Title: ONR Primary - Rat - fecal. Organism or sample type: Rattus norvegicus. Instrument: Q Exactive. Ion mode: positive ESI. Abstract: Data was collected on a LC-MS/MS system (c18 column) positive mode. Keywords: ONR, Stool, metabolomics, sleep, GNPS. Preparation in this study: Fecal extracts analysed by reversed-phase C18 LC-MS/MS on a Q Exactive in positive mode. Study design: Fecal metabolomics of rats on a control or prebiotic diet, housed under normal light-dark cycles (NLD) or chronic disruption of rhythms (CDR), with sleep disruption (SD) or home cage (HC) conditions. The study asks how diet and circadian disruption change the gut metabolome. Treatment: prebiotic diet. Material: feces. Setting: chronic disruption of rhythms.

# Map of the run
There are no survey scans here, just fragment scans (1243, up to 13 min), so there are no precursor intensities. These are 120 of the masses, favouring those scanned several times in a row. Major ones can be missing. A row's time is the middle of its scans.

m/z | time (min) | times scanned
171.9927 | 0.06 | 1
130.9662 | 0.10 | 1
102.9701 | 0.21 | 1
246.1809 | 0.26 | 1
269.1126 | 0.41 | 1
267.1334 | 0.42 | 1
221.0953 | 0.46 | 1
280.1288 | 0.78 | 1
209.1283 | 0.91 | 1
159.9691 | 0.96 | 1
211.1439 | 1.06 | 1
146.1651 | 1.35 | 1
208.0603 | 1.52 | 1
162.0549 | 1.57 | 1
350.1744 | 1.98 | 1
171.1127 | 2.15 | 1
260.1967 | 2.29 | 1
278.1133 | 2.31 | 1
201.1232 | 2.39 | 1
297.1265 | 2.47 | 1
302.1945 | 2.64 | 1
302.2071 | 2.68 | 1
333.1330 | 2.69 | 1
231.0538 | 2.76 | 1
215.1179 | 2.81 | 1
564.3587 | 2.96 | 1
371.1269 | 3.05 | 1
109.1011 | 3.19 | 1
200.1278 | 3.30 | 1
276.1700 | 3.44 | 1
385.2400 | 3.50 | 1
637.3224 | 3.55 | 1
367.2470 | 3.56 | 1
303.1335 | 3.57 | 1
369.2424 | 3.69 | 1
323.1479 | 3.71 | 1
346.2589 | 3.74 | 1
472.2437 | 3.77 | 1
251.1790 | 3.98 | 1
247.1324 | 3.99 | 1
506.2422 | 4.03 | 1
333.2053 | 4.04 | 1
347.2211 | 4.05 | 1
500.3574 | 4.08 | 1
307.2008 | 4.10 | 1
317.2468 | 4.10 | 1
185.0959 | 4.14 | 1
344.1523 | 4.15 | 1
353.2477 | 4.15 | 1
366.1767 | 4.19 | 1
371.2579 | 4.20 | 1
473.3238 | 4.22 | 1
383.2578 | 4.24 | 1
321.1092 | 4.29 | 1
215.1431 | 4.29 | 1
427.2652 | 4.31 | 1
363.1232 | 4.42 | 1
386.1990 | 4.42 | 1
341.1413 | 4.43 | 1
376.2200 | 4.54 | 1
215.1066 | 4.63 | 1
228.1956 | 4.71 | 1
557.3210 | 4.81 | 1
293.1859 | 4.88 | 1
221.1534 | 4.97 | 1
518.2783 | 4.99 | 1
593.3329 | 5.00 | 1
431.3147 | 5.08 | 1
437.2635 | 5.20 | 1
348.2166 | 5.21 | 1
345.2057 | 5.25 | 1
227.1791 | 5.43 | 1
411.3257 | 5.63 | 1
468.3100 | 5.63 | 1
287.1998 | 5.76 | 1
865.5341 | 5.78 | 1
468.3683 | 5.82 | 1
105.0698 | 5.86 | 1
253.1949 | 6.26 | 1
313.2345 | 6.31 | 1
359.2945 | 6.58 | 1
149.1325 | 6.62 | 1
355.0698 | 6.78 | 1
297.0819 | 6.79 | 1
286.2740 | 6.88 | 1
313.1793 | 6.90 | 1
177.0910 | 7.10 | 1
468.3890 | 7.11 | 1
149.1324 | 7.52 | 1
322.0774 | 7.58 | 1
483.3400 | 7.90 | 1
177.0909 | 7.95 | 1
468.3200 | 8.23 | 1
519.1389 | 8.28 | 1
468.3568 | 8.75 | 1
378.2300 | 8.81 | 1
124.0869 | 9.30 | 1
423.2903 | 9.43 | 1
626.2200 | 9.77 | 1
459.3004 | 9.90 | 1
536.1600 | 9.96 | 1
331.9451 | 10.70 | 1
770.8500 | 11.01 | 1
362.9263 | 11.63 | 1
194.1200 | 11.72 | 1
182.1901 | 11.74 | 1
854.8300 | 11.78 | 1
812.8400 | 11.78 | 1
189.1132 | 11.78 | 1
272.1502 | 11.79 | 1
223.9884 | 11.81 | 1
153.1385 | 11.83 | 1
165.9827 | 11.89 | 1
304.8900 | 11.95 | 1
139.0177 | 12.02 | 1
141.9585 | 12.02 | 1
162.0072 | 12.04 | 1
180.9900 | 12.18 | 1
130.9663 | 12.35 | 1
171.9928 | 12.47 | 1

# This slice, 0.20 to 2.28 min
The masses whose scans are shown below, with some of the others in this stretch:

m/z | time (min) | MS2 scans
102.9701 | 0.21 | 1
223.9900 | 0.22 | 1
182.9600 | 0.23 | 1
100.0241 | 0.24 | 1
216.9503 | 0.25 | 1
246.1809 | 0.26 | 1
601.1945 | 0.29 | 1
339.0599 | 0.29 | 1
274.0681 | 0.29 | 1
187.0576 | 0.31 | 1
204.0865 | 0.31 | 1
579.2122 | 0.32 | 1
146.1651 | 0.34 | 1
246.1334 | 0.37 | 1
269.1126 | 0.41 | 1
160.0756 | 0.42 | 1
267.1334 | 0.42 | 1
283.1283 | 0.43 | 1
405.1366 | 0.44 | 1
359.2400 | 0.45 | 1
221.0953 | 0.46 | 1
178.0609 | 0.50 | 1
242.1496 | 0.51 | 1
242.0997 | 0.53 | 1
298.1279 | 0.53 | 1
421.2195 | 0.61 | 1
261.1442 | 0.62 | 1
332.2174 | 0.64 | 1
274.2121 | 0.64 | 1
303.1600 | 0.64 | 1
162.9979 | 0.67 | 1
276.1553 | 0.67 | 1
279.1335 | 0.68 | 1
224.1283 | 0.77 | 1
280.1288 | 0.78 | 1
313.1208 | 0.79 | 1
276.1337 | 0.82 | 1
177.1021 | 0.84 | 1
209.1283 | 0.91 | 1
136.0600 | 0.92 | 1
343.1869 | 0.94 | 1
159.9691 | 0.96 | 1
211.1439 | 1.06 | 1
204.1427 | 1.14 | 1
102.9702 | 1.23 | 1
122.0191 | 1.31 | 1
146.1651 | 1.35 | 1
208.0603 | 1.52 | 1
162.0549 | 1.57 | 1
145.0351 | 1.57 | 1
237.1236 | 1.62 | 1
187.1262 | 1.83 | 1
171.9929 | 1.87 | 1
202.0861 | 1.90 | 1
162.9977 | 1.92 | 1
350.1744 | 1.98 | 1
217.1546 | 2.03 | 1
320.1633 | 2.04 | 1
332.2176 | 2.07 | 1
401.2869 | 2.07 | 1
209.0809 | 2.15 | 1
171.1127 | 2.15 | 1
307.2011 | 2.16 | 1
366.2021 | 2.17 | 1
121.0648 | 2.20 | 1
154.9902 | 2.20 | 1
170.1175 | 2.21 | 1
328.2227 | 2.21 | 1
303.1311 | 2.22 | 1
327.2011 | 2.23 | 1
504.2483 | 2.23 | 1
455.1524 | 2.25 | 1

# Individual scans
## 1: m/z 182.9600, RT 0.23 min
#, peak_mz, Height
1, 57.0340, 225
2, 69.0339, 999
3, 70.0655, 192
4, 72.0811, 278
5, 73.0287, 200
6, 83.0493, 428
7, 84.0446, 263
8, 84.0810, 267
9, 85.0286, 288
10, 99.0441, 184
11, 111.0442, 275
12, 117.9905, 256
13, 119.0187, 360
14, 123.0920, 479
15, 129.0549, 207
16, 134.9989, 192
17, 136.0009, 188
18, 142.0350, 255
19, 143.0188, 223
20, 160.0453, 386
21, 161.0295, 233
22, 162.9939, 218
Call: No confident match or formula.

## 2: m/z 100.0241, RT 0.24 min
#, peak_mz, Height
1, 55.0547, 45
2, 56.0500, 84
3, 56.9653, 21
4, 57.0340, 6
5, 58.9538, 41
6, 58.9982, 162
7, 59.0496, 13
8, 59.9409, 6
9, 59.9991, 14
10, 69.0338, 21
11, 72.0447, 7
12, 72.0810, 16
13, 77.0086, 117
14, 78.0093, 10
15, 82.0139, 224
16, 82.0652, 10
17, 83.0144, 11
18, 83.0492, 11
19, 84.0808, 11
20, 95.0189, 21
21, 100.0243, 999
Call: Reads as magnesium adduct ion (MgC2H6NO2+). (p = 0.58)

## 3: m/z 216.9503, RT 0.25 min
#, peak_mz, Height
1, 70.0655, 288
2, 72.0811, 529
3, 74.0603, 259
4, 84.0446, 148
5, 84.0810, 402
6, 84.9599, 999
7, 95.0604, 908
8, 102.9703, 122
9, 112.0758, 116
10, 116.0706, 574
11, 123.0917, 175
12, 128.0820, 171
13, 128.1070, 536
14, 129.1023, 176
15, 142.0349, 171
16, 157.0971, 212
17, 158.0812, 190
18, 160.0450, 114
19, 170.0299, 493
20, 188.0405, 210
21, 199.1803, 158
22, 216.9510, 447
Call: Reads as inorganic or metal-containing ion. A better scan would help confirm this. (p = 0.78)

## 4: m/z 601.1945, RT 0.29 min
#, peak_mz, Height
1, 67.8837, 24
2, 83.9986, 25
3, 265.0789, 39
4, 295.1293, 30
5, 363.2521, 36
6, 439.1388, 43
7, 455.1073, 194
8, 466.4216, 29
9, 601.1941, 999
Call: The ion is C21H38NaO18+. This ion alone may not settle the call.

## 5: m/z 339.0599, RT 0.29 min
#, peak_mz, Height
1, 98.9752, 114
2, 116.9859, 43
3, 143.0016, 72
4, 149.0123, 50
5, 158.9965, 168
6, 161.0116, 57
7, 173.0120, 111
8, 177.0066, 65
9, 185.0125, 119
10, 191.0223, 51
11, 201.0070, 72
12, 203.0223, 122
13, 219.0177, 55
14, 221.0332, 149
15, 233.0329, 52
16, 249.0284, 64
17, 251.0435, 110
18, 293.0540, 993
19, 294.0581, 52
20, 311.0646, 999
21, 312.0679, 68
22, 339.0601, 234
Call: Reads as metal adduct ion. (p = 0.72)

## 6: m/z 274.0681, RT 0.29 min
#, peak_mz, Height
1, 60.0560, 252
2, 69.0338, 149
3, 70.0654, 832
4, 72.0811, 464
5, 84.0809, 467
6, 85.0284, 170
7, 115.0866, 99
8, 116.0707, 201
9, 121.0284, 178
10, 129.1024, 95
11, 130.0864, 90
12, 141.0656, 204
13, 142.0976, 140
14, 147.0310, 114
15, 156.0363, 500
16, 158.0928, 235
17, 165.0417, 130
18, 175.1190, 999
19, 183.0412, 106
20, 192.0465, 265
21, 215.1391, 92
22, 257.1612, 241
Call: Low-mass fragments fit 141.0656 C6H9N2O2+, 130.0864 C6H12NO2+, 116.0707 C5H10NO2+, 115.0866 C5H11N2O+, 85.0284 C4H5O2+, 84.0809 C5H10N+, 72.0811 C4H10N+, 70.0654 C4H8N+, 69.0338 C4H5O+.

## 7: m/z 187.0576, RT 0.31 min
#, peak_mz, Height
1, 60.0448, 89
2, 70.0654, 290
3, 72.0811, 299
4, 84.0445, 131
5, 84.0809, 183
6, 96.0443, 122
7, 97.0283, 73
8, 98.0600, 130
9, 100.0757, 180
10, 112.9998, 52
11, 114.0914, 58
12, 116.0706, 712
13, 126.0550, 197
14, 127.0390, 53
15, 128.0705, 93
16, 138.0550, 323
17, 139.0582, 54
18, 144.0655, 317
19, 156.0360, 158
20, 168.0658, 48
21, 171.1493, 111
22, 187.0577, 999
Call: Low-mass fragments fit 96.0443 C5H6NO+, 84.0445 C4H6NO+.

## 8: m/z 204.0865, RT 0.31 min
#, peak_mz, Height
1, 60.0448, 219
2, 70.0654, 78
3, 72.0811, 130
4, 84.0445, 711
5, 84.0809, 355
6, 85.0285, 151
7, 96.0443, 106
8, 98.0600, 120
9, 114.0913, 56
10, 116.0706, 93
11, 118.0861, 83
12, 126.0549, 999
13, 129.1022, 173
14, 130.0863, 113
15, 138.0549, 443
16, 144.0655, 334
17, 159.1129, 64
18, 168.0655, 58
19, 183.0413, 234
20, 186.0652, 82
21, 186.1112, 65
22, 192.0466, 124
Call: Tentatively N-acetylglucosamine, CC(=O)NC1C(O)OC(CO)C(O)C1O or a related isomer (C8H15NO6, [M+H-H2O]+). (p = 0.59). Likely class: Organooxygen compounds.
Candidates, with the chance of each: N-acetylglucosamine, CC(=O)NC1C(O)OC(CO)C(O)C1O as [M+H-H2O]+ (36%); CC1=NC2C(O1)OC(CO)C(O)C2O as [M+H]+ (7%); N-Acetyl-D-Mannosamine, CC(=O)NC(C=O)C(O)C(O)C(O)CO as [M+H-H2O]+ (5%); not listed (52%)
Fragment ions: 60.0448 C2H6NO+; 70.0654 C4H8N+; 72.0811 C4H10N+; 84.0445 C4H6NO+; 84.0809 C5H10N+; 85.0285 C4H5O2+; 96.0443 C5H6NO+; 98.0600 C5H8NO+; 114.0913 C6H12NO+; 116.0706 C5H10NO2+; 118.0861 C5H12NO2+; 126.0549 C6H8NO2+; 130.0863 C6H12NO2+; 138.0549 C7H8NO2+; 144.0655 C6H10NO3+; 168.0655 C8H10NO3+

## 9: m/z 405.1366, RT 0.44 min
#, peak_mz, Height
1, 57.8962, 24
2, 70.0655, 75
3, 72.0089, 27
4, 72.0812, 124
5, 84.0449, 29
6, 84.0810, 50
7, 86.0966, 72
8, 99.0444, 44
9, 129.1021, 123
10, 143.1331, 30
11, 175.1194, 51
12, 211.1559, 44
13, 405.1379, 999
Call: Low-mass fragments fit 129.1021 C6H13N2O+, 99.0444 C5H7O2+, 86.0966 C5H12N+, 84.0810 C5H10N+, 84.0449 C4H6NO+, 72.0812 C4H10N+, 70.0655 C4H8N+.

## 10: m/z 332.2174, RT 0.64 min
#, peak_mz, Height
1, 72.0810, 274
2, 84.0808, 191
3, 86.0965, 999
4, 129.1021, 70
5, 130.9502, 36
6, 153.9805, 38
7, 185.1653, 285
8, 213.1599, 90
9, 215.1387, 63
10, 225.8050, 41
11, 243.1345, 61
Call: C15H30N3O5+; most likely C15H29N3O5 as [M+H]+. No structure assigned. (p = 0.96).
Candidates for C15H29N3O5 [M+H]+, with the chance of each: Leu-Val-Thr, CC(C)CC(N)C(=O)NC(C(=O)NC(C(=O)O)C(C)O)C(C)C (9%); Ile-Val-Thr, CCC(C)C(N)C(=O)NC(C(=O)NC(C(=O)O)C(C)O)C(C)C (3%); not listed (88%)
Fragment ions: 72.0810 C4H10N+; 84.0808 C5H10N+; 86.0965 C5H12N+; 129.1021 C6H13N2O+; 185.1653 C10H21N2O+; 213.1599 C11H21N2O2+; 215.1387 C10H19N2O3+; 243.1345 C11H19N2O4+

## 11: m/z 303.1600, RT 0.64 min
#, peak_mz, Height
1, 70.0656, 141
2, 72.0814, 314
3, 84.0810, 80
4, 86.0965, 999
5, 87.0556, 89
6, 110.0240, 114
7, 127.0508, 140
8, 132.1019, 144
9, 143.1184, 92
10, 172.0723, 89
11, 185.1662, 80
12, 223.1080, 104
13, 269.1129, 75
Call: Low-mass fragments fit 143.1184 C7H15N2O+, 132.1019 C6H14NO2+, 127.0508 C5H7N2O2+, 110.0240 C5H4NO2+, 87.0556 C3H7N2O+, 86.0965 C5H12N+, 84.0810 C5H10N+, 72.0814 C4H10N+, 70.0656 C4H8N+.

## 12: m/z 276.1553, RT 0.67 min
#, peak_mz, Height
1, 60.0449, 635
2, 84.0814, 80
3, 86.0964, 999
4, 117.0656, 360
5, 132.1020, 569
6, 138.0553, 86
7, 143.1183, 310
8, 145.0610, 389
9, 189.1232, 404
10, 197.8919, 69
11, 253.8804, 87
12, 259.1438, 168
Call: C11H22N3O5+; most likely C11H21N3O5 as [M+H]+. No structure assigned. (p = 1.00).
Candidates for C11H21N3O5 [M+H]+, with the chance of each: Ser-Gly-Leu, CC(C)CC(NC(=O)CNC(=O)C(N)CO)C(=O)O (18%); Ser-Gly-Ile, CCC(C)C(NC(=O)CNC(=O)C(N)CO)C(=O)O (5%); not listed (77%)
Fragment ions: 60.0449 C2H6NO+; 84.0814 C5H10N+; 86.0964 C5H12N+; 117.0656 C4H9N2O2+; 132.1020 C6H14NO2+; 138.0553 C7H8NO2+; 143.1183 C7H15N2O+; 145.0610 C5H9N2O3+; 189.1232 C8H17N2O3+

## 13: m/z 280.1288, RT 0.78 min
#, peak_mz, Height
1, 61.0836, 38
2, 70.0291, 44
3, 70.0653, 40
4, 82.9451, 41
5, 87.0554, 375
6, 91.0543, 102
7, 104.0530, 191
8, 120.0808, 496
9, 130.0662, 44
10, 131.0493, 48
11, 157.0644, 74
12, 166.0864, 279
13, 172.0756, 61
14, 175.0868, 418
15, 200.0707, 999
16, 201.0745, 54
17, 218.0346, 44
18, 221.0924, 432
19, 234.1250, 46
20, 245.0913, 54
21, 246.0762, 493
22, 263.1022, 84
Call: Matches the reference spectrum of asparaginyl-phenylalanine. Formula C13H17N3O4, ion [M+H]+, structure NC(=O)CC(N)C(=O)NC(Cc1ccccc1)C(=O)O.
Fragment ions: 87.0554 C3H7N2O+; 91.0543 C7H7+ benzyl/tropylium; 120.0808 C8H10N+ phenylalanine immonium; 131.0493 C9H7O+; 157.0644 C11H9O+; 166.0864 C9H12NO2+; 172.0756 C11H10NO+; 175.0868 C10H11N2O+; 200.0707 C12H10NO2+; 221.0924 C11H13N2O3+; 245.0913 C13H13N2O3+; 263.1022 C13H15N2O4+

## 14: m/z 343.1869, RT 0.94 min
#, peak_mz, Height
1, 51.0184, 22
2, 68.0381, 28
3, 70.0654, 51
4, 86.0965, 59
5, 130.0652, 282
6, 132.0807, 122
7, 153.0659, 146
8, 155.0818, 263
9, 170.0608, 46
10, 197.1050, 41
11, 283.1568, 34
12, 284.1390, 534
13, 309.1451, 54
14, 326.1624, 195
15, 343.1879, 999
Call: Tentatively NC(N)=NCCCC1NC(=O)C(Cc2c[nH]c3ccccc23)NC1=O or a related isomer (C17H22N6O2, [M+H]+). (p = 0.56). Likely class: Indoles and derivatives.
Fragment ions: 70.0654 C4H8N+; 86.0965 C5H12N+; 130.0652 C9H8N+; 132.0807 C9H10N+; 153.0659 C7H9N2O2+; 155.0818 C7H11N2O2+; 170.0608 C11H8NO+; 284.1390 C16H18N3O2+; 309.1451 C16H17N6O+; 326.1624 C17H20N5O2+; 343.1879 precursor

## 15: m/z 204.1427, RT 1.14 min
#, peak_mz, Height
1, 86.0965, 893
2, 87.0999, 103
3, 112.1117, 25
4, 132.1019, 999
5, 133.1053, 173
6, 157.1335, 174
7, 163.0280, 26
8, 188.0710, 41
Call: C10H22NOS+; most likely C10H21NOS as [M+H]+. No structure assigned. Some main peaks are unassigned, so the spectrum may be mixed.

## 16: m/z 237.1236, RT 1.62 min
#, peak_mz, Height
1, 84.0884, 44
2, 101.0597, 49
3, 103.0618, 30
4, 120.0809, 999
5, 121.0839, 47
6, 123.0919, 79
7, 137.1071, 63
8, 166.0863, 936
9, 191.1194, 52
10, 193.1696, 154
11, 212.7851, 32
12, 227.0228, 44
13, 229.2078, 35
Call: C12H17N2O3+; most likely C12H16N2O3 as [M+H]+. No structure assigned. (p = 0.97).
Candidates for C12H16N2O3 [M+H]+, with the chance of each: Ala-phe, CC(N)C(=O)NC(Cc1ccccc1)C(=O)O (20%); not listed (80%)
Fragment ions: 101.0597 C5H9O2+; 120.0809 C8H10N+; 123.0919 C7H11N2+; 137.1071 C8H13N2+; 166.0863 C9H12NO2+

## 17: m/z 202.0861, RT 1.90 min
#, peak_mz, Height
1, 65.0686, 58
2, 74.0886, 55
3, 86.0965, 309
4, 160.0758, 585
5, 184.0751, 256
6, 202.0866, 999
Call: C12H12NO2+ fits the precursor's mass; [M+H]+ of C12H11NO2. Structure not assigned.
Fragment ions: 160.0758 C10H10NO+; 184.0751 C12H10NO+; 202.0866 precursor

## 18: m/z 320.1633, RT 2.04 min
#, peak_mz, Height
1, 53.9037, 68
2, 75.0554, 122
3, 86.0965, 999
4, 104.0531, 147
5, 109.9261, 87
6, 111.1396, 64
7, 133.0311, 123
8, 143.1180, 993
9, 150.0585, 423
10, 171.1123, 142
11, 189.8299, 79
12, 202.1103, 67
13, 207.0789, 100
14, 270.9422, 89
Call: C13H26N3O4S+; most likely C13H25N3O4S as [M+H]+. No structure assigned. (p = 0.95).
Candidates for C13H25N3O4S [M+H]+, with the chance of each: Gly-Ile-Met, CCC(C)C(NC(=O)CN)C(=O)NC(CCSC)C(=O)O (17%); not listed (83%)
Fragment ions: 75.0554 C2H7N2O+; 86.0965 C5H12N+; 104.0531 C4H10NS+; 133.0311 C5H9O2S+; 143.1180 C7H15N2O+; 150.0585 C5H12NO2S+; 171.1123 C8H15N2O2+; 207.0789 C7H15N2O3S+

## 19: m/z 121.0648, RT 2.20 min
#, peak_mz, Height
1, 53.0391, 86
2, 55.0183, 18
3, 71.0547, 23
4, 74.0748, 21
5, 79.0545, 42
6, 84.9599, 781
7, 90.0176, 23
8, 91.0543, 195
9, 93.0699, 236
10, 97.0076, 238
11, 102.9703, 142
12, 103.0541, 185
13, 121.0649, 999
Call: The ion is C8H9O+.

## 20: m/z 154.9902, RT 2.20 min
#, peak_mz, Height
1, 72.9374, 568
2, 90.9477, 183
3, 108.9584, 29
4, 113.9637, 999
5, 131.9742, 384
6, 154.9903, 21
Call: Reads as inorganic or metal-containing ion. (p = 0.80)

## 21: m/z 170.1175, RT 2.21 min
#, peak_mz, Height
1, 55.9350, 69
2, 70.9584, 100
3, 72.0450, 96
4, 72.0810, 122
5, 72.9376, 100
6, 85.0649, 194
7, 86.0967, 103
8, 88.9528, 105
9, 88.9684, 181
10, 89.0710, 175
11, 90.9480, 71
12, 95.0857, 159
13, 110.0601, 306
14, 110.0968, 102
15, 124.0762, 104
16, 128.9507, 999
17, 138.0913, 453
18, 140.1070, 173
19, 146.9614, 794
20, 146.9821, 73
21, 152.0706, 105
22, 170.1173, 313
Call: C9H16NO2+; most likely C9H15NO2 as [M+H]+. No structure assigned. Some main peaks are unassigned, so the spectrum may be mixed.

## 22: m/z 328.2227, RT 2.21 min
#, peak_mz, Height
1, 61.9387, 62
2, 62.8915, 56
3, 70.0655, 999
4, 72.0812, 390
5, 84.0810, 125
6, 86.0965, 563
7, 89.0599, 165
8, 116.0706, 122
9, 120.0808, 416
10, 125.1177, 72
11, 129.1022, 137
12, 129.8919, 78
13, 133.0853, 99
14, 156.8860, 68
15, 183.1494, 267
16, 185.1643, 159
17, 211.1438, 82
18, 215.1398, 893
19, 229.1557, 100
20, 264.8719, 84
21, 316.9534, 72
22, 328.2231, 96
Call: C16H30N3O4+; most likely C16H29N3O4 as [M+H]+. No structure assigned. (p = 0.96).
Candidates for C16H29N3O4 [M+H]+, with the chance of each: Ile-Val-Pro, CCC(C)C(N)C(=O)NC(C(=O)N1CCCC1C(=O)O)C(C)C (9%); Ile-Pro-Val, CCC(C)C(N)C(=O)N1CCCC1C(=O)NC(C(=O)O)C(C)C (7%); Val-Ile-Pro, CCC(C)C(NC(=O)C(N)C(C)C)C(=O)N1CCCC1C(=O)O (3%); not listed (81%)
Fragment ions: 70.0655 C4H8N+; 72.0812 C4H10N+; 84.0810 C5H10N+; 86.0965 C5H12N+; 116.0706 C5H10NO2+; 120.0808 C8H10N+; 129.1022 C6H13N2O+; 183.1494 C10H19N2O+; 185.1643 C10H21N2O+; 211.1438 C11H19N2O2+; 215.1398 C10H19N2O3+; 229.1557 C11H21N2O3+; 328.2231 precursor

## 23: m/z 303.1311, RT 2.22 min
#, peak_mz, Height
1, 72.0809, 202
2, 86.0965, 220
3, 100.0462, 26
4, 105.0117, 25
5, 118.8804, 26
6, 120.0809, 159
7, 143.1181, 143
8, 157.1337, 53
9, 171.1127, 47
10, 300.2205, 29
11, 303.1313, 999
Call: Likely Tyrosyl-Valine, CC(C)C(NC(=O)C(N)Cc1ccc(O)cc1)C(=O)O or a close isomer (C14H20N2O4, [M+Na]+). This ion alone may not settle the call. (p = 0.85).
Fragment ions: 72.0809 C4H10N+; 86.0965 C5H12N+; 120.0809 C8H10N+; 143.1181 C7H15N2O+; 157.1337 C8H17N2O+; 171.1127 C8H15N2O2+; 303.1313 precursor

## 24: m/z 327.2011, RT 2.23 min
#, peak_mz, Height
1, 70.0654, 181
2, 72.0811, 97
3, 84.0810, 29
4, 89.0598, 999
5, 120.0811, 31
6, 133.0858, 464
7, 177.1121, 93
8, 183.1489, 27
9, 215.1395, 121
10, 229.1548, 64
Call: Low-mass fragments fit 133.0858 C6H13O3+, 89.0598 C4H9O2+, 72.0811 C4H10N+, 70.0654 C4H8N+.

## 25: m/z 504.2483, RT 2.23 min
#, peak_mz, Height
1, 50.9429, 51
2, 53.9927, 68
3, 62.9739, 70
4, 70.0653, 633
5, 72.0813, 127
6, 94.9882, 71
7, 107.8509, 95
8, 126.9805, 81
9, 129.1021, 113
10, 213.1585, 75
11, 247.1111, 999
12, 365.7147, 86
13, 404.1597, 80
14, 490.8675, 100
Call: Low-mass fragments fit 129.1021 C6H13N2O+, 72.0813 C4H10N+, 70.0653 C4H8N+.

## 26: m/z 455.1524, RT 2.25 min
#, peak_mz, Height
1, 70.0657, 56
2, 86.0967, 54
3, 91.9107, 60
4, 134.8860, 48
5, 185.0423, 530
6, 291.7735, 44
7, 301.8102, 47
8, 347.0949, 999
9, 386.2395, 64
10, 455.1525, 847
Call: Best ion formula, uncertain: C19H28NaO11+. (p = 0.77).
Fragment ions: 185.0423 C6H10NaO5+; 347.0949 C12H20NaO10+; 455.1525 precursor

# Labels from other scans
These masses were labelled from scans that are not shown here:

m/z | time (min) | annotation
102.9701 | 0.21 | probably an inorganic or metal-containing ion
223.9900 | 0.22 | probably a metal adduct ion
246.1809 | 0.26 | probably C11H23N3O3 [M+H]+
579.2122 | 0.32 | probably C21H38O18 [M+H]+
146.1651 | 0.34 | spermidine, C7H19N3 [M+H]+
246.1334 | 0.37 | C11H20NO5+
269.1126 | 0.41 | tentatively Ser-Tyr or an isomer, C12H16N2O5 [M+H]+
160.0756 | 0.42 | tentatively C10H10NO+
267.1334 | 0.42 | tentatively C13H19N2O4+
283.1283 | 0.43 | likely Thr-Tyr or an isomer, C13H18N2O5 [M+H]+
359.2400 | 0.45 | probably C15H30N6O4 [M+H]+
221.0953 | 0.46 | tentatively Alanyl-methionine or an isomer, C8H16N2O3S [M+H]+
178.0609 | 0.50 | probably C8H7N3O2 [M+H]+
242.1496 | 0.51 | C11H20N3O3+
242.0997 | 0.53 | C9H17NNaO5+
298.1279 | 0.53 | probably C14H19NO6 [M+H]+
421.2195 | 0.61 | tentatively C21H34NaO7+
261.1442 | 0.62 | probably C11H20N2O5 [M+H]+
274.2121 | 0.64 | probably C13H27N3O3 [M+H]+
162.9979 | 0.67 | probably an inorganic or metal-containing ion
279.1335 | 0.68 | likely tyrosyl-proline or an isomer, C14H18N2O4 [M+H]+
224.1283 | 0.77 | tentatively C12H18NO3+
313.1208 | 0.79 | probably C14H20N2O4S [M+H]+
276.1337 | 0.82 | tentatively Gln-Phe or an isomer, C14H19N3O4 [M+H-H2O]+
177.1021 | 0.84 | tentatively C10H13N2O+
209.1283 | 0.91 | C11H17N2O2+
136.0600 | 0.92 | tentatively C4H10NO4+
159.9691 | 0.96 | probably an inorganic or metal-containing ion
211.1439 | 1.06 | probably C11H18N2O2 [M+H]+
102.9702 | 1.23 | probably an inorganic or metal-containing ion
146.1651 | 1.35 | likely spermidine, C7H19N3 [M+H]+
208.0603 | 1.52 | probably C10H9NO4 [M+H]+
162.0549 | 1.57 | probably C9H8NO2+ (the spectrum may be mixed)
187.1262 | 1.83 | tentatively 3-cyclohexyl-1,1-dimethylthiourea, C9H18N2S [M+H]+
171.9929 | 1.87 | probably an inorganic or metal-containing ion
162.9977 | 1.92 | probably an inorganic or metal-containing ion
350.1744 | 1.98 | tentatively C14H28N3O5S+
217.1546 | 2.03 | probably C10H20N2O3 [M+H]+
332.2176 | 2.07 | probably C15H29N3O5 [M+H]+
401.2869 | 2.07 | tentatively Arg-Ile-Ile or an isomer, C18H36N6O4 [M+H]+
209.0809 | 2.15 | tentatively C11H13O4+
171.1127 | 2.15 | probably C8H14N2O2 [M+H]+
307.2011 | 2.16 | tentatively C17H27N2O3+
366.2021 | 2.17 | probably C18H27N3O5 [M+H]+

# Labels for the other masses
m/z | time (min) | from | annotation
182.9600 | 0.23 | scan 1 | unassigned
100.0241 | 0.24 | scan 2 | probably a magnesium adduct ion
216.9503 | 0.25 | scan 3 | probably an inorganic or metal-containing ion
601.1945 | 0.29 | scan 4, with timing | probably [M+Na]+ of the molecule that gives 579.2122 (C21H38O18)
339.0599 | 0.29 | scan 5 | probably a metal adduct ion
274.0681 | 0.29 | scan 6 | unassigned
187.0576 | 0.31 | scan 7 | unassigned
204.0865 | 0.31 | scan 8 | tentatively N-acetylglucosamine or an isomer, C8H15NO6 [M+H-H2O]+
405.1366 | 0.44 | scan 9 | unassigned
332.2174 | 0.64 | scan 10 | probably C15H29N3O5 [M+H]+
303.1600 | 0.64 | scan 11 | unassigned
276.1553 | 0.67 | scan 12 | probably C11H21N3O5 [M+H]+
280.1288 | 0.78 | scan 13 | putatively asparaginyl-phenylalanine, C13H17N3O4 [M+H]+
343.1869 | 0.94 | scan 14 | tentatively NC(N)=NCCCC1NC(=O)C(Cc2c[nH]c3ccccc23)NC1=O or an isomer, C17H22N6O2 [M+H]+
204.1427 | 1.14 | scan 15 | probably C10H21NOS [M+H]+ (the spectrum may be mixed)
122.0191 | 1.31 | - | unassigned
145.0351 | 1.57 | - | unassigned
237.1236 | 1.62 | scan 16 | probably C12H16N2O3 [M+H]+
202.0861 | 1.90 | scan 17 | probably C12H11NO2 [M+H]+
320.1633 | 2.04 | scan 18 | probably C13H25N3O4S [M+H]+
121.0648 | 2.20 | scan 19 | probably C8H9O+
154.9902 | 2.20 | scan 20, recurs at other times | probably an inorganic or metal-containing ion (perhaps background, or a peak's tail)
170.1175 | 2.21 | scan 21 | probably C9H15NO2 [M+H]+ (the spectrum may be mixed)
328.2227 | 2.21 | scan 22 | probably C16H29N3O4 [M+H]+
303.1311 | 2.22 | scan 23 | likely Tyrosyl-Valine or an isomer, C14H20N2O4 [M+Na]+
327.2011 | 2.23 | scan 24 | unassigned
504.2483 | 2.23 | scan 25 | unassigned
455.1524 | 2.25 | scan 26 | tentatively C19H28NaO11+

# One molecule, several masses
- At 0.32 min, 2 masses probably come from one molecule, C21H38O18: 579.2122 [M+H]+ and 601.1945 [M+Na]+.